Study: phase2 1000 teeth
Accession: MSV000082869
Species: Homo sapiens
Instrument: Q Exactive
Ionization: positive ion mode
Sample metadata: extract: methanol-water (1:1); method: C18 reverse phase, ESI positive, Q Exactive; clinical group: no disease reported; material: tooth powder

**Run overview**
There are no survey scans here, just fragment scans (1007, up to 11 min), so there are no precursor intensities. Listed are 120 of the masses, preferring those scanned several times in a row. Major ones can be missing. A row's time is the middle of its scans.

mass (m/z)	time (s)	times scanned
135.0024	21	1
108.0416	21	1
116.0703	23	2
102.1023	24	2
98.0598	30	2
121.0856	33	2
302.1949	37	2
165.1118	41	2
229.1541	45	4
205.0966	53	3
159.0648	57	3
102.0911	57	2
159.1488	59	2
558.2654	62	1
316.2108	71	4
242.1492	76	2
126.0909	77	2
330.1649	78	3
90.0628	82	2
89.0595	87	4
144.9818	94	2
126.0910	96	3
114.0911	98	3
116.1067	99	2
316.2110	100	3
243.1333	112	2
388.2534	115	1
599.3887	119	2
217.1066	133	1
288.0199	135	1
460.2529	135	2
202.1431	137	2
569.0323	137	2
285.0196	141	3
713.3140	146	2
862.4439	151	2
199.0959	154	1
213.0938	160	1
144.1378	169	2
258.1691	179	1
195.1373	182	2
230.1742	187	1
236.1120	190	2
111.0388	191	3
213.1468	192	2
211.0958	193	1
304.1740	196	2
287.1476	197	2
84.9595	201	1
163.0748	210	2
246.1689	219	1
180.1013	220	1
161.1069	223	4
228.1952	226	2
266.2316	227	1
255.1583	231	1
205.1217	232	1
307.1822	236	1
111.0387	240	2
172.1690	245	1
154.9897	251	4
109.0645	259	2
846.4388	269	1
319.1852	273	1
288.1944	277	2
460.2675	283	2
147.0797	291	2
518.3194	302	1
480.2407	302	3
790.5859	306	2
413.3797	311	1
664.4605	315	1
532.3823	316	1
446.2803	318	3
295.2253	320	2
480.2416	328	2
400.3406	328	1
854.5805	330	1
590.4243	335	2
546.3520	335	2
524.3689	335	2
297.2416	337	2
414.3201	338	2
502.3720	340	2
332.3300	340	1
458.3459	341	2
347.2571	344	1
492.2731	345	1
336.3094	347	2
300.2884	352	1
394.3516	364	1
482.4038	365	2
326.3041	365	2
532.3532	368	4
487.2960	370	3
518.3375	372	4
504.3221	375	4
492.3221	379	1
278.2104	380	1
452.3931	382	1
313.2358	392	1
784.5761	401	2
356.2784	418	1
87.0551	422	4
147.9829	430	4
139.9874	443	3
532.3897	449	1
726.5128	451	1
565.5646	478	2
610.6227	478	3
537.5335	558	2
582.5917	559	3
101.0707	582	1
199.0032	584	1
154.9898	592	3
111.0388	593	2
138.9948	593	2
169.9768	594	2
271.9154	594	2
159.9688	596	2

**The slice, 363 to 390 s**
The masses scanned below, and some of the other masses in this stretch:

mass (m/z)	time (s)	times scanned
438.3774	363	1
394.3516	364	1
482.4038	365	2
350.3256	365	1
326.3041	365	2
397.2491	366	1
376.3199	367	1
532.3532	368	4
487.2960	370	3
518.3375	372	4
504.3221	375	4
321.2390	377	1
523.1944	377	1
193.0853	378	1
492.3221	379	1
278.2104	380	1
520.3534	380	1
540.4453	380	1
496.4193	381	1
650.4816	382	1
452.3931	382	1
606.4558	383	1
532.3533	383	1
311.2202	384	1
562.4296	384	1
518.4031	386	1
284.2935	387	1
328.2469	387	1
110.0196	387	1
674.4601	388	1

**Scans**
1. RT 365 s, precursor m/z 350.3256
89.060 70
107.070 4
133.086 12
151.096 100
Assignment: Tentatively 2-[2-(2-tridecoxyethoxy)ethoxy]ethanol, CCCCCCCCCCCCCOCCOCCOCCO or a related isomer (C19H40O4, [M+NH4]+). Likely class: Organooxygen compounds.
Peak assignments: 151.096 C6H15O4+; 107.070 C4H11O3+

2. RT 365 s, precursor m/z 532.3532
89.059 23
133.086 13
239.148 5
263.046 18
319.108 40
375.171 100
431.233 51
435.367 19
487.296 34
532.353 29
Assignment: Precursor loses C2H7N to 487.296. Small ions: 133.086 C6H13O3+, 89.059 C4H9O2+. Commonly read as 89.059 (polyethylene glycol unit), though other structures fit.

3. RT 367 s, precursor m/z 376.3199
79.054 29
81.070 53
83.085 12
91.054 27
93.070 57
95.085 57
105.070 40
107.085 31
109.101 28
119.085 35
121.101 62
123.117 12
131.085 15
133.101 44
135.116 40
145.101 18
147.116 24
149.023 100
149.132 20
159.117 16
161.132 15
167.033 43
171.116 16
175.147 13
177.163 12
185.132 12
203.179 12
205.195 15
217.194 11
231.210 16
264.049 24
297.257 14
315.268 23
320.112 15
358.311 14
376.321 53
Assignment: Ion formula C24H42NO2+; adduct and structure open.
Peak assignments: 376.321 C24H42NO2+ (precursor); 358.311 C24H40NO+; 315.268 C22H35O+; 297.257 C22H33+; 231.210 C17H27+; 217.194 C16H25+; 205.195 C15H25+; 203.179 C15H23+; 185.132 C14H17+; 177.163 C13H21+; 175.147 C13H19+; 171.116 C13H15+; 161.132 C12H17+; 159.117 C12H15+; 149.132 C11H17+; 147.116 C11H15+; 145.101 C11H13+; 135.116 C10H15+; 133.101 C10H13+; 131.085 C10H11+; 123.117 C9H15+; 121.101 C9H13+; 119.085 C9H11+; 109.101 C8H13+; 107.085 C8H11+; 105.070 C8H9+; 95.085 C7H11+; 93.070 C7H9+; 91.054 C7H7+; 83.085 C6H11+; 81.070 C6H9+; 79.054 C6H7+

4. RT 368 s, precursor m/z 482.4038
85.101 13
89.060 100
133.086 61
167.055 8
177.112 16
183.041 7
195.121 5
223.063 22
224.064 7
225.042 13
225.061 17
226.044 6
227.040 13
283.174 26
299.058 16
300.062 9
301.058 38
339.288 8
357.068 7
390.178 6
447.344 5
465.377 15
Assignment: C25H56NO7+; most likely C25H52O7 as [M+NH4]+. No structure assigned. Likely class: Organooxygen compounds. A better scan would help confirm this.
Chance of each structure for C25H52O7 [M+NH4]+: CCCCCCCCCCCCCOCCOCCOCCOCCOCCOCCO 22%; CCCCCCCCCCCC(C)OCCOCCOCCOCCOCCOCCO (in silico) 6%; something else 72%
Peak assignments: 465.377 C25H53O7+; 283.174 C12H27O7+; 167.055 C5H11O6+; 85.101 C6H13+

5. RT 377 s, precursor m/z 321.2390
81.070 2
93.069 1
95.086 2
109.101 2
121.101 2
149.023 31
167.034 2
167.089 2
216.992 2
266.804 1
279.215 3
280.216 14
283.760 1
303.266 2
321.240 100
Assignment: Ion formula C18H34NaO3+; adduct and structure open. This ion alone may not settle the call.

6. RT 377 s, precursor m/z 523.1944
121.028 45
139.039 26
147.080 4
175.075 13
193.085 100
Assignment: Ion formula probably C29H31O9+. This ion alone may not settle the call.
Peak assignments: 193.085 C11H13O3+; 175.075 C11H11O2+; 147.080 C10H11O+; 139.039 C7H7O3+; 121.028 C7H5O2+

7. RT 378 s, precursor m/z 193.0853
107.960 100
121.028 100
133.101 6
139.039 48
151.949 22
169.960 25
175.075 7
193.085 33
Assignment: Ion formula C11H13O3+; adduct and structure open. A better scan would help confirm this.
Chance of each structure for C11H12O3 [M+H]+: but-2-enyl 2-hydroxybenzoate, CC=CCOC(=O)c1ccccc1O 10%; something else 90%
Peak assignments: 193.085 C11H13O3+ (precursor); 175.075 C11H11O2+; 139.039 C7H7O3+; 121.028 C7H5O2+

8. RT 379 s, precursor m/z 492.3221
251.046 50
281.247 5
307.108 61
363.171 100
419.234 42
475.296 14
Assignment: [M+NH4]+ of C28H43O4P; best candidate, uncertain: bis(2,4-ditert-butylphenyl) hydrogen phosphate, CC(C)(C)c1ccc(OP(=O)(O)Oc2ccc(C(C)(C)C)cc2C(C)(C)C)c(C(C)(C)C)c1. Likely class: Organic phosphoric acids and derivatives.
Chance of each structure for C28H43O4P [M+NH4]+: bis(2,4-ditert-butylphenyl) hydrogen phosphate, CC(C)(C)c1ccc(OP(=O)(O)Oc2ccc(C(C)(C)C)cc2C(C)(C)C)c(C(C)(C)C)c1 64%; bis(2,6-ditert-butylphenyl) hydrogen phosphate, CC(C)(C)c1cccc(C(C)(C)C)c1OP(=O)(O)Oc1c(C(C)(C)C)cccc1C(C)(C)C 4%; bis(3,5-ditert-butylphenyl) hydrogen phosphate, CC(C)(C)c1cc(OP(=O)(O)Oc2cc(C(C)(C)C)cc(C(C)(C)C)c2)cc(C(C)(C)C)c1 3%; something else 29%
Peak assignments: 475.296 C28H44O4P+; 419.234 C24H36O4P+; 363.171 C20H28O4P+; 307.108 C16H20O4P+; 251.046 C12H12O4P+

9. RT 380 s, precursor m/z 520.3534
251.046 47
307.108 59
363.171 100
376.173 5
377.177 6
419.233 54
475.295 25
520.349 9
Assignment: [M+NH4]+ of C30H47O4P; best candidate, uncertain: bis(2,4-ditert-butylphenyl) ethyl phosphate, CCOP(=O)(Oc1ccc(C(C)(C)C)cc1C(C)(C)C)Oc1ccc(C(C)(C)C)cc1C(C)(C)C.
Chance of each structure for C30H47O4P [M+NH4]+: bis(2,4-ditert-butylphenyl) ethyl phosphate, CCOP(=O)(Oc1ccc(C(C)(C)C)cc1C(C)(C)C)Oc1ccc(C(C)(C)C)cc1C(C)(C)C 64%; something else 36%
Peak assignments: 520.349 C30H51NO4P+ (precursor); 475.295 C28H44O4P+; 419.233 C24H36O4P+; 363.171 C20H28O4P+; 307.108 C16H20O4P+; 251.046 C12H12O4P+

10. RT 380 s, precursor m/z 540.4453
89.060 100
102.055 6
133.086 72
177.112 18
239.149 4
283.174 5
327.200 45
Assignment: Tentatively CCCCCCCCCCCCCCOCCOCCOCCOCCOCCOCCOCCO or a related isomer (C28H58O8, [M+NH4]+). Likely class: Organooxygen compounds.
Peak assignments: 327.200 C14H31O8+; 283.174 C12H27O7+; 239.149 C10H23O6+

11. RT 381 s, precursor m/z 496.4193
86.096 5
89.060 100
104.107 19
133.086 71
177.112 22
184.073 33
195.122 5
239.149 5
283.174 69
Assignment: Small ions: 133.086 C6H13O3+, 104.107 C5H14NO+, 89.060 C4H9O2+, 86.096 C5H12N+. Commonly read as 133.086 (polyethylene glycol unit), 104.107 (choline), 89.060 (polyethylene glycol unit), though other structures fit.

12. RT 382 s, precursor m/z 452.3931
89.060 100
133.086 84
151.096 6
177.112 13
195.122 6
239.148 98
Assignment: Likely CCCCCCCCCCCCCCOCCOCCOCCOCCOCCO or a close isomer (C24H50O6, [M+NH4]+). Likely class: Organooxygen compounds.
Peak assignments: 239.148 C10H23O6+; 195.122 C8H19O5+; 151.096 C6H15O4+

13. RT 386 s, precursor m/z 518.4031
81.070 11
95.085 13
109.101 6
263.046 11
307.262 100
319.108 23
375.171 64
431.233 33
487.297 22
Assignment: Ion formula probably C28H56NO7+. Some main peaks are unassigned, so the spectrum may be mixed.

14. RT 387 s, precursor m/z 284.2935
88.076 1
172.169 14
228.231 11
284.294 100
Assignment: C18H38NO+; most likely C18H37NO as [M+H]+. No structure assigned. Likely class: Fatty Acyls.
Chance of each structure for C18H37NO [M+H]+: N-(6-methylheptyl)decanamide, CCCCCCCCCC(=O)NCCCCCC(C)C 12%; N-butyltetradecanamide, CCCCCCCCCCCCCC(=O)NCCCC 9%; 8-methyl-N-octylnonanamide, CCCCCCCCNC(=O)CCCCCCC(C)C 7%; something else 72%
Peak assignments: 284.294 C18H38NO+ (precursor); 228.231 C14H30NO+; 172.169 C10H22NO+; 88.076 C4H10NO+

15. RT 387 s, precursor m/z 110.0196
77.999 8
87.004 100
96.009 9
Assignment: Likely inorganic or metal-containing ion.

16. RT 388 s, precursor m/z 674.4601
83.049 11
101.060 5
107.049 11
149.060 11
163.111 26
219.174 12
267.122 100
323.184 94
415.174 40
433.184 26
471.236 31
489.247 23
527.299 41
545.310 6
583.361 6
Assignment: Likely CC(C)(C)c1cc(CCC(=O)OCC(CO)(CO)COC(=O)CCc2cc(C(C)(C)C)c(O)c(C(C)(C)C)c2)cc(C(C)(C)C)c1O (C39H60O8, [M+NH4]+). Likely class: Benzene and substituted derivatives.
Chance of each structure for C39H60O8 [M+NH4]+: CC(C)(C)c1cc(CCC(=O)OCC(CO)(CO)COC(=O)CCc2cc(C(C)(C)C)c(O)c(C(C)(C)C)c2)cc(C(C)(C)C)c1O 77%; something else 23%
Peak assignments: 545.310 C31H45O8+; 489.247 C27H37O8+; 433.184 C23H29O8+; 323.184 C18H27O5+; 267.122 C14H19O5+; 219.174 C15H23O+ from *Cc1cc(C(C)(C)C)c(O)c(C(C)(C)C)c1; 163.111 C11H15O+; 149.060 C9H9O2+; 107.049 C7H7O+ hydroxybenzyl; 101.060 C5H9O2+; 83.049 C5H7O+

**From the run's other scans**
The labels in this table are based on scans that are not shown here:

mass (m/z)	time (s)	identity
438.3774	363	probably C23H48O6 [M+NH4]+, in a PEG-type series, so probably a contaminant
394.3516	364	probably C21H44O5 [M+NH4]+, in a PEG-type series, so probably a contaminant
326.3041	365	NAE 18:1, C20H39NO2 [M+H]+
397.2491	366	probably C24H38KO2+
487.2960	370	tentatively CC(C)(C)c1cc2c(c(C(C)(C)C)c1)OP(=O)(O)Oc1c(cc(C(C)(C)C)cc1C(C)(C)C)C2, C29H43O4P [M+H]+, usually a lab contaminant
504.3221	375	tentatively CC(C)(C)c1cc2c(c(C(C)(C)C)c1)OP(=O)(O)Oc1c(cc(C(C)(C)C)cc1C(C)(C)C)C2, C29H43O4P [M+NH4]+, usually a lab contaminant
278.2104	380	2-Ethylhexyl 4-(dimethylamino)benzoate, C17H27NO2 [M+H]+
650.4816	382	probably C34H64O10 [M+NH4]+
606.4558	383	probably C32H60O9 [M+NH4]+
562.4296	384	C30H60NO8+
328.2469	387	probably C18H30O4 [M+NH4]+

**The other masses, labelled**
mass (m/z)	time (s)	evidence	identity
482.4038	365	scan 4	probably C25H52O7 [M+NH4]+, in a PEG-type series, so probably a contaminant
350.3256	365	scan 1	tentatively 2-[2-(2-tridecoxyethoxy)ethoxy]ethanol or an isomer, C19H40O4 [M+NH4]+, usually a lab contaminant
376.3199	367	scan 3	C24H42NO2+
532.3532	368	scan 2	no label
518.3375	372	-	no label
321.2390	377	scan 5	probably C18H34NaO3+
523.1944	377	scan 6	tentatively C29H31O9+
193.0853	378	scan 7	probably C11H13O3+
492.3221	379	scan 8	tentatively bis(2,4-ditert-butylphenyl) hydrogen phosphate, C28H43O4P [M+NH4]+, usually a lab contaminant
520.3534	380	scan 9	tentatively bis(2,4-ditert-butylphenyl) ethyl phosphate, C30H47O4P [M+NH4]+, usually a lab contaminant
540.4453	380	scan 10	tentatively CCCCCCCCCCCCCCOCCOCCOCCOCCOCCOCCOCCO or an isomer, C28H58O8 [M+NH4]+, usually a lab contaminant
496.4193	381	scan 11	no label
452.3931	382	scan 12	likely CCCCCCCCCCCCCCOCCOCCOCCOCCOCCO or an isomer, C24H50O6 [M+NH4]+, usually a lab contaminant
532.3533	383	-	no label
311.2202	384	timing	probably [M+H]+ of the molecule that gives 328.2469 (C18H30O4)
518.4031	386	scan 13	tentatively C28H56NO7+ (the spectrum may be mixed)
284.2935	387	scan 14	probably C18H37NO [M+H]+
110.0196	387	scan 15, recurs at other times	probably an inorganic or metal-containing ion (perhaps background, or a peak's tail)
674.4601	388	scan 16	likely CC(C)(C)c1cc(CCC(=O)OCC(CO)(CO)COC(=O)CCc2cc(C(C)(C)C)c(O)c(C(C)(C)C)c2)cc(C(C)(C)C)c1O, C39H60O8 [M+NH4]+, usually a lab contaminant

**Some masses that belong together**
- At 387 s, 2 masses probably come from one molecule, C18H30O4: 328.2469 [M+NH4]+ and 311.2202 [M+H]+.